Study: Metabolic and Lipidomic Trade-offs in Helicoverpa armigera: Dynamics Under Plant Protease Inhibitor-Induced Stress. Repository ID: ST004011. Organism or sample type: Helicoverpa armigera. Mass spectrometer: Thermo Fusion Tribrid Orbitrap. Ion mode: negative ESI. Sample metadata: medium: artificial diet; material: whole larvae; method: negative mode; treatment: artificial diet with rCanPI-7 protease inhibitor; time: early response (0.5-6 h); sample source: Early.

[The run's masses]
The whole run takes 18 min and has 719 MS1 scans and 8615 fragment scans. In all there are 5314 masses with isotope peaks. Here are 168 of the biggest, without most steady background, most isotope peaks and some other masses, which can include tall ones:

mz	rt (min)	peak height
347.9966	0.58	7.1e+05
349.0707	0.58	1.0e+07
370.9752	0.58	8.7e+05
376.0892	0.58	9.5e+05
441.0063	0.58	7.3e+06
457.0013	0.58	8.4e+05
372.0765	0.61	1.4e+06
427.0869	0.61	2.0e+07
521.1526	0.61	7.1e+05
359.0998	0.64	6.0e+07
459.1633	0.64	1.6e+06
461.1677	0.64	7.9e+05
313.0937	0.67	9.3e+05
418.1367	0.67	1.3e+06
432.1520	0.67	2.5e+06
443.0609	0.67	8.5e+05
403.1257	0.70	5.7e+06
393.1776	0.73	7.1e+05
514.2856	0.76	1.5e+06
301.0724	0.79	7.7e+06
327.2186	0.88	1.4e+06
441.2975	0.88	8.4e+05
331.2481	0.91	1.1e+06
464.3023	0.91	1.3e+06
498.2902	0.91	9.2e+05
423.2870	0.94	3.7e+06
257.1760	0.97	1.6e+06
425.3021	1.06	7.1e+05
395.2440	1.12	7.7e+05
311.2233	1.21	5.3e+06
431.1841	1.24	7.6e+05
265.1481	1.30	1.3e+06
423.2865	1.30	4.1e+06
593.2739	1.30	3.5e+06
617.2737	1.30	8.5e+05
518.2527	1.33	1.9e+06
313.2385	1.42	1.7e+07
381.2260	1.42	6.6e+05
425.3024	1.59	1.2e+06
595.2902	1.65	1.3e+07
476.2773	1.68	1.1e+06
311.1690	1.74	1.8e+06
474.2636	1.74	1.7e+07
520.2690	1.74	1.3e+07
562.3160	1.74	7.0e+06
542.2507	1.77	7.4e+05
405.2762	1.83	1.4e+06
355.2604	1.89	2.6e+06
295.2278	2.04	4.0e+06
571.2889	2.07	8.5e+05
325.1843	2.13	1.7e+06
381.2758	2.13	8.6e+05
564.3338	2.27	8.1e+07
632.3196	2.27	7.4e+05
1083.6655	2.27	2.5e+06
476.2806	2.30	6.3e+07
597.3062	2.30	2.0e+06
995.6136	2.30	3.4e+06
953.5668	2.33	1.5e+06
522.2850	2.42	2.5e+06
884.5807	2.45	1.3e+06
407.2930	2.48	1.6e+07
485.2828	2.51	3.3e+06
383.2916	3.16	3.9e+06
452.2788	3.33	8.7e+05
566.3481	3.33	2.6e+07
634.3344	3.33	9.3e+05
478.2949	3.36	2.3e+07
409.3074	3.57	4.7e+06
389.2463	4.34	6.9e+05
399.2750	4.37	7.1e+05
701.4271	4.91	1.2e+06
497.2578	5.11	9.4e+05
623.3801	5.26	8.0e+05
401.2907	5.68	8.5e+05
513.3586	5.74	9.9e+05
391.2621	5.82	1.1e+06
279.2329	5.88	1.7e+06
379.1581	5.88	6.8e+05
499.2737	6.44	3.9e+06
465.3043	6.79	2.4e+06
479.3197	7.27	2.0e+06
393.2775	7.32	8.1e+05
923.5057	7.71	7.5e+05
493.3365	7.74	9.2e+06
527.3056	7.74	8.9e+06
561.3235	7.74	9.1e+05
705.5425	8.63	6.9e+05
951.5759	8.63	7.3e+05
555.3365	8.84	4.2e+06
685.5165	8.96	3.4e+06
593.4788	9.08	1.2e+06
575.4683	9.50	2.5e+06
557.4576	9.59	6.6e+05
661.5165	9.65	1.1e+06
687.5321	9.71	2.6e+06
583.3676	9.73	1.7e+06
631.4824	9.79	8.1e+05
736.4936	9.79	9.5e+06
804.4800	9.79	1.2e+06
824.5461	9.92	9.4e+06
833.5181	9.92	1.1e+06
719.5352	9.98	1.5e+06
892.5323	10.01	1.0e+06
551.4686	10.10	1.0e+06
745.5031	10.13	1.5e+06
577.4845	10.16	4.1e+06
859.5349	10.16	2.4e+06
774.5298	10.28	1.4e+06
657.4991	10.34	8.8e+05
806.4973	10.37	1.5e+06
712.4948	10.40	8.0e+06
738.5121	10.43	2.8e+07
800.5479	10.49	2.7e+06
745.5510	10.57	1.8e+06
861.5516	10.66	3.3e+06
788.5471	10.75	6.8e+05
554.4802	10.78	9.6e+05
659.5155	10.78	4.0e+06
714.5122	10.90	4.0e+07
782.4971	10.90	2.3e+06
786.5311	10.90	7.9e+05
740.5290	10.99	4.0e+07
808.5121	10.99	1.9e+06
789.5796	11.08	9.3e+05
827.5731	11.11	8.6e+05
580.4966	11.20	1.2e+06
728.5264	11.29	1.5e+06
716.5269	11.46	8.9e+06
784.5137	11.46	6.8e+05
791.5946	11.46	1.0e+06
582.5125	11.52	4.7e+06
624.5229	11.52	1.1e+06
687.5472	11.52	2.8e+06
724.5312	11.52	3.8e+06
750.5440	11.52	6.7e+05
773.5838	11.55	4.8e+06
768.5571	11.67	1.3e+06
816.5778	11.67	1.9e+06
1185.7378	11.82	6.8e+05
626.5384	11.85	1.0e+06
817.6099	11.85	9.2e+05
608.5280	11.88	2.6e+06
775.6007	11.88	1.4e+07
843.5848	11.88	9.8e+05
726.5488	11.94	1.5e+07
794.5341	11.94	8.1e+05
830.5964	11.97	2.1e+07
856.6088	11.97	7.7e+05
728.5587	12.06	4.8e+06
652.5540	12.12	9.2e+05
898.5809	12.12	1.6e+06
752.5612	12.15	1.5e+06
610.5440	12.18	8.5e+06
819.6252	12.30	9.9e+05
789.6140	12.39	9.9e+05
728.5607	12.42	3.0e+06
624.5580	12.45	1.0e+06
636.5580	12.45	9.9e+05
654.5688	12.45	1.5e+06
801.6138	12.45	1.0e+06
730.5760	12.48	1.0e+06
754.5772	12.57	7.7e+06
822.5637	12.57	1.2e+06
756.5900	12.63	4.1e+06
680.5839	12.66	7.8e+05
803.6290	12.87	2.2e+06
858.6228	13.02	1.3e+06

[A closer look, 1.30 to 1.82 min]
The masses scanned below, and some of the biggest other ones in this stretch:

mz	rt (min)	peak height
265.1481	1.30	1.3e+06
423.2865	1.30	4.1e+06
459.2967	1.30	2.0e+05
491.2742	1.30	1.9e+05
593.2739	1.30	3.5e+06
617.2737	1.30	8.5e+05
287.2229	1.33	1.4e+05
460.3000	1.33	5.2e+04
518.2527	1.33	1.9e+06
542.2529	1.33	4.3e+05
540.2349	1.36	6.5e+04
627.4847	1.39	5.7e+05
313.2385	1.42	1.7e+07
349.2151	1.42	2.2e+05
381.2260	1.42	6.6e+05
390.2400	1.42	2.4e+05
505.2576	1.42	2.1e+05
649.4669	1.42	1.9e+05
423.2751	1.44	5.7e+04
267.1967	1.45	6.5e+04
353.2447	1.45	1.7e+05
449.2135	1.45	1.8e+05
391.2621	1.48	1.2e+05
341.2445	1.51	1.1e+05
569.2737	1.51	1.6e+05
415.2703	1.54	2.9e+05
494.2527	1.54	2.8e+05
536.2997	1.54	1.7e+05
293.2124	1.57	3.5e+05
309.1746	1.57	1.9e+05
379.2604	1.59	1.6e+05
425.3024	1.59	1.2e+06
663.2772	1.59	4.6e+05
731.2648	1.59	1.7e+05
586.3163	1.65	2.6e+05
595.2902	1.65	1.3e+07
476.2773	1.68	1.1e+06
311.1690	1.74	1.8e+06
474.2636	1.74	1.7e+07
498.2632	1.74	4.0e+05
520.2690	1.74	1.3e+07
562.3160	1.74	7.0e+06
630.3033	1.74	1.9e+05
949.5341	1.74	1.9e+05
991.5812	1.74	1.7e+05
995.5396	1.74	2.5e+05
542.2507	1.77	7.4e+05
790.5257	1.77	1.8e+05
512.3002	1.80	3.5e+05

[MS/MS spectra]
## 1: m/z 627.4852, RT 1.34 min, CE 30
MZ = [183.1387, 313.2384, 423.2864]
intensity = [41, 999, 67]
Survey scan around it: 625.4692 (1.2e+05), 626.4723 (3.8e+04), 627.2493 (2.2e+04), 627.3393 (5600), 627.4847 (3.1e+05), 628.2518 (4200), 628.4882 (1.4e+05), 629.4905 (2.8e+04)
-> Ion formula C36H67O8-; adduct and structure open. Estimated probability 0.99.
Assigned peaks: 313.2384 C18H33O4- | 183.1387 C11H19O2-

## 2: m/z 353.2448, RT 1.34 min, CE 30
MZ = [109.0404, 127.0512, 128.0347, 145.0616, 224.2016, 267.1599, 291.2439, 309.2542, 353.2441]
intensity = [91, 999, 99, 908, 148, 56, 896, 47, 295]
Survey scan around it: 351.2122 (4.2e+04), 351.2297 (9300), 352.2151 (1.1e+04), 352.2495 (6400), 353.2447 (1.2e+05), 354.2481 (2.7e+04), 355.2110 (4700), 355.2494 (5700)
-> Ion formula C19H33N2O4-; adduct and structure open. Possibly formed in the source. Estimated probability 1.00.
Assigned peaks: 353.2441 precursor | 309.2542 C18H33N2O2- loss of CO2 | 291.2439 C18H31N2O- loss of CH2O3 | 267.1599 C15H23O4- loss of C4H10N2 | 224.2016 C14H26NO- loss of C5H7NO3 | 145.0616 C5H9N2O3- | 128.0347 C5H6NO3- | 127.0512 C5H7N2O2- | 109.0404 C5H5N2O-

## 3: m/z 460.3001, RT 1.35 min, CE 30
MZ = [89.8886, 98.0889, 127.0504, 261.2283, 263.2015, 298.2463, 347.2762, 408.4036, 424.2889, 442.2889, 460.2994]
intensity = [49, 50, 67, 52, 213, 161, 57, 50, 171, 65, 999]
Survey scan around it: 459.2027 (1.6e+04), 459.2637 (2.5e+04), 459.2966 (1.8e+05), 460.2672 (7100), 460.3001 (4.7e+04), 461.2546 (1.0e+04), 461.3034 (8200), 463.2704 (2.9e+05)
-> Ion formula C24H43O8-; adduct and structure open. What was isolated is the M+1 isotope of that ion.

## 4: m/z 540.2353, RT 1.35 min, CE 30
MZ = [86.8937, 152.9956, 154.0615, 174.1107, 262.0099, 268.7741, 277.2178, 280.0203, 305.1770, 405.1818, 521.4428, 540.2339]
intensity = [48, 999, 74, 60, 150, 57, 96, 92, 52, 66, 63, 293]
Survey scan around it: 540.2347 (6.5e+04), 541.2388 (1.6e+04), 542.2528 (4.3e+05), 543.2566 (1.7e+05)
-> Tentative composition C24H40NNaO9P-. Another ion of the same compound would help confirm this. Estimated probability 0.57.
Assigned peaks: 540.2339 precursor | 305.1770 C18H25O4- | 280.0203 C6H12NNaO8P- | 277.2178 C18H29O2- | 262.0099 C6H10NNaO7P-

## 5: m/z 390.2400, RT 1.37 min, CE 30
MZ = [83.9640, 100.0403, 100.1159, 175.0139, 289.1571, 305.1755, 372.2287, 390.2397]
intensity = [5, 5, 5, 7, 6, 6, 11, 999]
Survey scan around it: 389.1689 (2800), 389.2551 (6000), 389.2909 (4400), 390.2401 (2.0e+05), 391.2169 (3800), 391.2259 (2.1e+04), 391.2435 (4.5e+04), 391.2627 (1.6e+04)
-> Tentative composition C21H32N3O4-. Estimated probability 0.74.
Assigned peaks: 390.2397 precursor | 372.2287 C21H30N3O3- loss of H2O | 305.1755 C18H25O4- loss of C3H7N3 | 289.1571 C16H21N2O3- loss of C5H11NO | 100.0403 C4H6NO2-

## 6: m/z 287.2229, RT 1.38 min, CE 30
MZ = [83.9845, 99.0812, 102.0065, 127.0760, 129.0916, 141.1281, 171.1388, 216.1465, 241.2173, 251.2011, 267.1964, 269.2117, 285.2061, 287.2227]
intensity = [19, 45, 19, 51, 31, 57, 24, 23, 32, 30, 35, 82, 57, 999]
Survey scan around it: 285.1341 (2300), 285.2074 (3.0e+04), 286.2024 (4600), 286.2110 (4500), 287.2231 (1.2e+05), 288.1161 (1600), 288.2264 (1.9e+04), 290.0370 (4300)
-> Ion formula C16H31O4-; adduct and structure open. Estimated probability 1.00.
Assigned peaks: 287.2227 precursor | 269.2117 C16H29O3- loss of H2O | 251.2011 C16H27O2- loss of 2 H2O | 241.2173 C15H29O2- loss of CH2O2 | 171.1388 C10H19O2- loss of C6H12O2 | 141.1281 C9H17O- loss of C7H14O3 | 129.0916 C7H13O2- loss of C9H18O2 | 127.0760 C7H11O2- loss of C9H20O2 | 99.0812 C6H11O- loss of C10H20O3

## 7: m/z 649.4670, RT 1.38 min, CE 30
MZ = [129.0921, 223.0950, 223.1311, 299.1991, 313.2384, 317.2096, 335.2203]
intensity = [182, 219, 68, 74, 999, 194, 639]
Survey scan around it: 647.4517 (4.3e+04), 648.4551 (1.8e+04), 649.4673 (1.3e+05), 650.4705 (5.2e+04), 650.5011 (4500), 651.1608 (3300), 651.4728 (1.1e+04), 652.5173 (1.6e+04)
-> Ion formula C36H66NaO8-; adduct and structure open. Another ion of the same compound would help confirm this. Estimated probability 0.97.
Assigned peaks: 335.2203 C18H32NaO4- | 317.2096 C18H30NaO3- | 313.2384 C18H33O4- | 299.1991 C18H28NaO2- | 223.1311 C11H20NaO3- | 223.0950 C10H16NaO4- | 129.0921 C7H13O2-

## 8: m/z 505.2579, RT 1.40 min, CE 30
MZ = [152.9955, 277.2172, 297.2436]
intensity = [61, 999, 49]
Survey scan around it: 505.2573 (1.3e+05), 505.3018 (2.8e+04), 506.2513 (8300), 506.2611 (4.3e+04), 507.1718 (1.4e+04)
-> A weak lead: LPG 18:3, C24H43O9P, [M-H]-. Estimated probability 0.52.
Assigned peaks: 297.2436 C18H33O3- | 277.2172 C18H29O2- | 152.9955 C3H6O5P-

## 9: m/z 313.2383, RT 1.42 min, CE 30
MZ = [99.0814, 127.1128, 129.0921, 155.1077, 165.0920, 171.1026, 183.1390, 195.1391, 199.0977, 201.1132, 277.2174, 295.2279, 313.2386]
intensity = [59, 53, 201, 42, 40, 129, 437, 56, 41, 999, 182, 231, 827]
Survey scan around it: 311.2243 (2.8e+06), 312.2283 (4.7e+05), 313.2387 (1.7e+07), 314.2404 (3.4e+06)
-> Ion formula C18H33O4-; adduct and structure open. Possibly formed in the source. Estimated probability 1.00.
Assigned peaks: 313.2386 precursor | 295.2279 C18H31O3- loss of H2O | 277.2174 C18H29O2- loss of 2 H2O | 201.1132 C10H17O4- loss of C8H16 | 199.0977 C10H15O4- loss of C8H18 | 195.1391 C12H19O2- loss of C6H14O2 | 183.1390 C11H19O2- loss of C7H14O2 | 171.1026 C9H15O3- loss of C9H18O | 165.0920 C10H13O2- | 155.1077 C9H15O2- loss of C9H18O2 | 129.0921 C7H13O2- loss of C11H20O2 | 127.1128 C8H15O- loss of C10H18O3 | 99.0814 C6H11O-

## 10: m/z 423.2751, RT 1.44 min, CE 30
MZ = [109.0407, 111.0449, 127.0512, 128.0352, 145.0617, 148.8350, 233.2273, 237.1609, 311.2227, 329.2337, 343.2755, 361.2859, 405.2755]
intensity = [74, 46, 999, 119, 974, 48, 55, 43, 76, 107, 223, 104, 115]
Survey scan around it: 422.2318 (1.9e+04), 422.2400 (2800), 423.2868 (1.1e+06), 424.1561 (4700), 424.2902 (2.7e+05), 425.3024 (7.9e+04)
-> Unassigned. The spectrum may be mixed.

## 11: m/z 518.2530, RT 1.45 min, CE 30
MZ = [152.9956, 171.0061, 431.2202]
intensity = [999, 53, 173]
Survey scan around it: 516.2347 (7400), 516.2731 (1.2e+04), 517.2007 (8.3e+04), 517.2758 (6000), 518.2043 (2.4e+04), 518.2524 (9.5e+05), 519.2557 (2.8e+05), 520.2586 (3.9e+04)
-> Lipid LPS 18:3 (C24H42NO9P, [M-H]-); chains and positions are not fixed. Estimated probability 0.96.
Assigned peaks: 431.2202 C21H36O7P- loss of C3H5NO2 | 171.0061 C3H8O6P- | 152.9956 C3H6O5P-

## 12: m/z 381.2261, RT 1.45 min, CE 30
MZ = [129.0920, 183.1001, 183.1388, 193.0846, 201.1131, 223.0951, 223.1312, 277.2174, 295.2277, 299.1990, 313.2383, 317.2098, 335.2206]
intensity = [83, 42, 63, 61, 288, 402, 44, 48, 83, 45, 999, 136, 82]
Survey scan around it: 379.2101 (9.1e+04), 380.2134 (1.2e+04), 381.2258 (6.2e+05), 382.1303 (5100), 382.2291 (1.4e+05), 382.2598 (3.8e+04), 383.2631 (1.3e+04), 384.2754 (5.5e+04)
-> Appears at about the same time as scan 9, and the two masses fit one molecule, C18H34O4, as [M-H]- there and [M-H+HCOONa]- here. The ion is then C19H34NaO6-.
Assigned peaks: 335.2206 C18H32NaO4- loss of CH2O2 | 317.2098 C18H30NaO3- loss of CH2O2 + H2O | 313.2383 C18H33O4- loss of CHNaO2 | 295.2277 C18H31O3- loss of CH3NaO3 | 277.2174 C18H29O2- | 223.1312 C11H20NaO3- loss of C8H14O3 | 223.0951 C10H16NaO4- loss of C9H18O2 | 201.1131 C10H17O4- loss of C9H17NaO2 | 193.0846 C9H14NaO3- loss of C10H20O3 | 183.1388 C11H19O2- loss of C8H15NaO4 | 183.1001 C8H16NaO3- loss of C11H18O3 | 129.0920 C7H13O2-

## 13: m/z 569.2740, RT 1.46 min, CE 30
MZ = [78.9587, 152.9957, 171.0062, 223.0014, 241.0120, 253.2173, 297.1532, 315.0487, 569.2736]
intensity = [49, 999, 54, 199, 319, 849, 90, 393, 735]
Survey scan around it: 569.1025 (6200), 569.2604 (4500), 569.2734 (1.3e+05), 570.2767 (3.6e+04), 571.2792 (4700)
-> Fragments are those of a lysophosphatidylinositol. Mass fits LPI 16:1, C25H47O12P, as [M-H]-.
Assigned peaks: 569.2736 precursor | 315.0487 C9H16O10P- | 253.2173 C16H29O2- | 241.0120 C6H10O8P- | 223.0014 C6H8O7P- | 171.0062 C3H8O6P- | 152.9957 C3H6O5P- | 78.9587 O3P-

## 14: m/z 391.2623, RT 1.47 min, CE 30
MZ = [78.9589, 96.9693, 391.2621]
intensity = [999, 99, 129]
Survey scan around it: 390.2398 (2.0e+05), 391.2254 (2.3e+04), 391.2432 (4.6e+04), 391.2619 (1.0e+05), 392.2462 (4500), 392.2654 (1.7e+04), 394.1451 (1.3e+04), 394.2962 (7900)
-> Likely formula C20H41O5P ([M-H]-, ion C20H40O5P-). Estimated probability 0.90.
Assigned peaks: 391.2621 precursor | 96.9693 H2O4P- | 78.9589 O3P-

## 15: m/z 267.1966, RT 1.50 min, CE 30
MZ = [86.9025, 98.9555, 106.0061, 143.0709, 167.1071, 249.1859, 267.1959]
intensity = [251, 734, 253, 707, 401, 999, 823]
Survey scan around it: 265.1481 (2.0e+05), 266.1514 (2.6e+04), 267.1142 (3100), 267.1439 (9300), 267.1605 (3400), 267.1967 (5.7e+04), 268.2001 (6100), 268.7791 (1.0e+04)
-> A weak lead: FA 16:2;O, C16H28O3, [M-H]-. Estimated probability 0.67.
Assigned peaks: 267.1959 precursor | 249.1859 C16H25O2- loss of H2O | 167.1071 C10H15O2- loss of C6H12O | 143.0709 C7H11O3- loss of C9H16

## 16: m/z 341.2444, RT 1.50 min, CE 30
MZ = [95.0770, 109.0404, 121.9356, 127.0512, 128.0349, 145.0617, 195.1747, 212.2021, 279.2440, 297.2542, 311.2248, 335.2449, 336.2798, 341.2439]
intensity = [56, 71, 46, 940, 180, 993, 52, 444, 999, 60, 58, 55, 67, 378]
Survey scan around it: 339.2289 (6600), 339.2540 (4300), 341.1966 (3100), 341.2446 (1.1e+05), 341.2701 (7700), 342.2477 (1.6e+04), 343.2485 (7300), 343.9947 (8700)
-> Likely formula C18H34N2O4 ([M-H]-, ion C18H33N2O4-). Estimated probability 0.99.
Possible structures for C18H34N2O4 [M-H]- (probability): 0.15 5-amino-5-oxo-2-(tridecanoylamino)pentanoic acid, CCCCCCCCCCCCC(=O)NC(CCC(N)=O)C(=O)O (in silico) | 0.85 not listed
Assigned peaks: 341.2439 precursor | 297.2542 C17H33N2O2- loss of CO2 | 279.2440 C17H31N2O- loss of CH2O3 | 212.2021 C13H26NO- loss of C5H7NO3 | 195.1747 C13H23O- loss of C5H10N2O3 | 145.0617 C5H9N2O3- loss of C13H24O | 128.0349 C5H6NO3- | 127.0512 C5H7N2O2- | 109.0404 C5H5N2O-

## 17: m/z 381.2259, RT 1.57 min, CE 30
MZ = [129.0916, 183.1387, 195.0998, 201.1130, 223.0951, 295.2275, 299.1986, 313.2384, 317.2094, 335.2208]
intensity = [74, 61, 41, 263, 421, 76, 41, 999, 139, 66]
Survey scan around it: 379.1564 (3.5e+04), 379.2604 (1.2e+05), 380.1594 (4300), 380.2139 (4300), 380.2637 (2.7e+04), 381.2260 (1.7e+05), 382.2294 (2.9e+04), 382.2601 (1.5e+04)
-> Appears at about the same time as scan 9, and the two masses fit one molecule, C18H34O4, as [M-H]- there and [M-H+HCOONa]- here. The ion is then C19H34NaO6-.
Assigned peaks: 335.2208 C18H32NaO4- loss of CH2O2 | 317.2094 C18H30NaO3- loss of CH2O2 + H2O | 313.2384 C18H33O4- loss of CHNaO2 | 295.2275 C18H31O3- loss of CH3NaO3 | 223.0951 C10H16NaO4- loss of C9H18O2 | 201.1130 C10H17O4- loss of C9H17NaO2 | 195.0998 C9H16NaO3- loss of C10H18O3 | 183.1387 C11H19O2- loss of C8H15NaO4 | 129.0916 C7H13O2-

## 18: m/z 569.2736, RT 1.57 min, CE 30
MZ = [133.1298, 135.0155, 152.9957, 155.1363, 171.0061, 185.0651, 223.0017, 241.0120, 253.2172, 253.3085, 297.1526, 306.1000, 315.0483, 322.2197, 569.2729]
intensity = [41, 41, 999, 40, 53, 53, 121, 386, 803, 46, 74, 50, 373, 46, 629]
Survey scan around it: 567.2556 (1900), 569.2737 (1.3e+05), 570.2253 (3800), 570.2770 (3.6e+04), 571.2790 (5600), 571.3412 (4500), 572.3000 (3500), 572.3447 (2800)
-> Fragments are those of a lysophosphatidylinositol. Mass fits LPI 16:1, C25H47O12P, as [M-H]-.
Assigned peaks: 569.2729 precursor | 315.0483 C9H16O10P- | 253.2172 C16H29O2- | 241.0120 C6H10O8P- | 223.0017 C6H8O7P- | 171.0061 C3H8O6P- | 152.9957 C3H6O5P-

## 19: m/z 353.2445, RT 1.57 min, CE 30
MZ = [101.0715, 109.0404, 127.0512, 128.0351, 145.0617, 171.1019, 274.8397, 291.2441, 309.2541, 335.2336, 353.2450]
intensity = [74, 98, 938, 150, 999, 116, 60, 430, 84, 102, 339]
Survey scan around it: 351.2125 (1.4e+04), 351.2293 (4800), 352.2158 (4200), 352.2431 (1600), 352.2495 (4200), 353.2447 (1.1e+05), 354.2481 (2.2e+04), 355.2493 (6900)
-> Ion formula C19H33N2O4-; adduct and structure open. Estimated probability 1.00. Class: Carboxylic acids and derivatives. Possibly formed in the source.
Assigned peaks: 353.2450 precursor | 335.2336 C19H31N2O3- loss of H2O | 309.2541 C18H33N2O2- loss of CO2 | 291.2441 C18H31N2O- loss of CH2O3 | 171.1019 C9H15O3- loss of C10H18N2O | 145.0617 C5H9N2O3- | 128.0351 C5H6NO3- | 127.0512 C5H7N2O2- | 109.0404 C5H5N2O- | 101.0715 C4H9N2O-

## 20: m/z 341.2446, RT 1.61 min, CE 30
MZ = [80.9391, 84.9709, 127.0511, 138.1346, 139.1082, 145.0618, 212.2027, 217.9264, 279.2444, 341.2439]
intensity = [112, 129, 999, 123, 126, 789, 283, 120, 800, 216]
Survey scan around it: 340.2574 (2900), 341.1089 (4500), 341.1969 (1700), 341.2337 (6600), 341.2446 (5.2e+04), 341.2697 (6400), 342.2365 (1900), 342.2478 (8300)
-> Likely formula C18H34N2O4 ([M-H]-, ion C18H33N2O4-). Estimated probability 0.98. Class: Carboxylic acids and derivatives.
Possible structures for C18H34N2O4 [M-H]- (probability): 0.15 5-amino-5-oxo-2-(tridecanoylamino)pentanoic acid, CCCCCCCCCCCCC(=O)NC(CCC(N)=O)C(=O)O (in silico) | 0.85 not listed
Assigned peaks: 341.2439 precursor | 279.2444 C17H31N2O- loss of CH2O3 | 212.2027 C13H26NO- loss of C5H7NO3 | 145.0618 C5H9N2O3- loss of C13H24O | 127.0511 C5H7N2O2-

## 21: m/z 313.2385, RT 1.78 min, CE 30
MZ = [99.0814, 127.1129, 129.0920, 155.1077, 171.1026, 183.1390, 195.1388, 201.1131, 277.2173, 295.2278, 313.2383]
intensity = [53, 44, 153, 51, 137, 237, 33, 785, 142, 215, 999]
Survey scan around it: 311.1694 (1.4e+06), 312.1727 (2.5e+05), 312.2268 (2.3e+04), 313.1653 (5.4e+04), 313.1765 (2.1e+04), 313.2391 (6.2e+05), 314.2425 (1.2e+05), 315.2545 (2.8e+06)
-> Likely formula C18H34O4 ([M-H]-, ion C18H33O4-). Estimated probability 1.00.
Assigned peaks: 313.2383 precursor | 295.2278 C18H31O3- loss of H2O | 277.2173 C18H29O2- loss of 2 H2O | 201.1131 C10H17O4- loss of C8H16 | 195.1388 C12H19O2- loss of C6H14O2 | 183.1390 C11H19O2- loss of C7H14O2 | 171.1026 C9H15O3- loss of C9H18O | 155.1077 C9H15O2- loss of C9H18O2 | 129.0920 C7H13O2- loss of C11H20O2 | 127.1129 C8H15O- loss of C10H18O3 | 99.0814 C6H11O-

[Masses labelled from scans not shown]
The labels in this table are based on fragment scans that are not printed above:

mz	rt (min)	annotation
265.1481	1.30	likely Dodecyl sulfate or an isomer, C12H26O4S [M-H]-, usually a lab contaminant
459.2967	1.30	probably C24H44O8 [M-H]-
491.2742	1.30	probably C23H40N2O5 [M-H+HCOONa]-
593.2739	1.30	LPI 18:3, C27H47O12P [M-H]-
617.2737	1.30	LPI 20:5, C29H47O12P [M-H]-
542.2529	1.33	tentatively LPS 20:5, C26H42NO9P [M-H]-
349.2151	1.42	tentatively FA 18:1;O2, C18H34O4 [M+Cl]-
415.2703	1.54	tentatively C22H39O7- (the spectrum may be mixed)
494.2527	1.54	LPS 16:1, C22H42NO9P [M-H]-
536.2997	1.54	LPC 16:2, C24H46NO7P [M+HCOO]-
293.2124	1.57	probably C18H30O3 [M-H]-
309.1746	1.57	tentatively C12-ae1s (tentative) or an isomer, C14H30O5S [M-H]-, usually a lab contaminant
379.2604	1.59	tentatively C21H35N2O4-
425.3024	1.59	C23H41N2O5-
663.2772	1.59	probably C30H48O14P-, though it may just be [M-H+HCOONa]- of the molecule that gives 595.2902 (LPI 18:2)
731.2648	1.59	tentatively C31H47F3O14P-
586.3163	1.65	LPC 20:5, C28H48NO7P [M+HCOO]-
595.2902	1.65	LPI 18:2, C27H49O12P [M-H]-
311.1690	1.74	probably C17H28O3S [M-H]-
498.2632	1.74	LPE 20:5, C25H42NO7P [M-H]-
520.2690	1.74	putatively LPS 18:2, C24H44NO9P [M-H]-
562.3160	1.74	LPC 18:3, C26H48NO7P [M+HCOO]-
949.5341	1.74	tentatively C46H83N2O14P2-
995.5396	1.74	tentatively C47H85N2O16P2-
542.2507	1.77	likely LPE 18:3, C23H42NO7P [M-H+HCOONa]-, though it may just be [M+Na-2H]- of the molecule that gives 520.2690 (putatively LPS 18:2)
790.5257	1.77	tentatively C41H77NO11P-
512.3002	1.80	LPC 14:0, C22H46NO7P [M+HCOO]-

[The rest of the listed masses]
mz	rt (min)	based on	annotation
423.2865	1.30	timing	probably [M-H]- of the molecule that gives 491.2742 (C23H40N2O5)
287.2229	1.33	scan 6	C16H31O4-
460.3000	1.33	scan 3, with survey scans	probably an isotope peak of 459.2967
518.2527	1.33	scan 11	LPS 18:3, C24H42NO9P [M-H]-
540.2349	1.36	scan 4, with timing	probably [M+Na-2H]- of the molecule that gives 518.2527 (LPS 18:3)
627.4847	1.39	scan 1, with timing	probably [2M-H]- of the molecule that gives 349.2151 (tentatively FA 18:1;O2)
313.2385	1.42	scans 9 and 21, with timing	probably [M-H]- of the molecule that gives 349.2151 (tentatively FA 18:1;O2)
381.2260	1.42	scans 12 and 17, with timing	probably [M-H+HCOONa]- of the molecule that gives 349.2151 (tentatively FA 18:1;O2)
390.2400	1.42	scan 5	tentatively C21H32N3O4-
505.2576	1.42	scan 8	tentatively LPG 18:3, C24H43O9P [M-H]-
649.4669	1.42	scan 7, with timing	probably [2M+Na-2H]- of the molecule that gives 349.2151 (tentatively FA 18:1;O2)
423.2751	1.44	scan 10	unassigned
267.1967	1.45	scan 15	tentatively FA 16:2;O, C16H28O3 [M-H]-
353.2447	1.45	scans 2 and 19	C19H33N2O4-
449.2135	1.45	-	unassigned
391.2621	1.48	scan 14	probably C20H41O5P [M-H]-
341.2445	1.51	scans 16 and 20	probably C18H34N2O4 [M-H]-
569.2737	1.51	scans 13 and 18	LPI 16:1, C25H47O12P [M-H]-
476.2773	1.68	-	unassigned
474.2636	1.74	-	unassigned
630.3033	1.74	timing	probably [M+HCOO+HCOONa]- of the molecule that gives 562.3160 (LPC 18:3)
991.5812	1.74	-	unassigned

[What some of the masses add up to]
- At 1.30 min, 2 masses probably come from one molecule, C23H40N2O5: 491.2742 [M-H+HCOONa]- and 423.2865 [M-H]-.
- At 1.33 min, 2 masses probably come from one molecule, LPS 18:3 (C24H42NO9P): 518.2527 [M-H]- and 540.2349 [M+Na-2H]-.
- At 1.42 min, 5 masses probably come from one molecule, tentatively FA 18:1;O2 (C18H34O4): 349.2151 [M+Cl]-, 313.2385 [M-H]-, 381.2260 [M-H+HCOONa]-, 627.4847 [2M-H]- and 649.4669 [2M+Na-2H]-.
- At 1.74 min, 2 masses probably come from one molecule, LPC 18:3 (C26H48NO7P): 562.3160 [M+HCOO]- and 630.3033 [M+HCOO+HCOONa]-.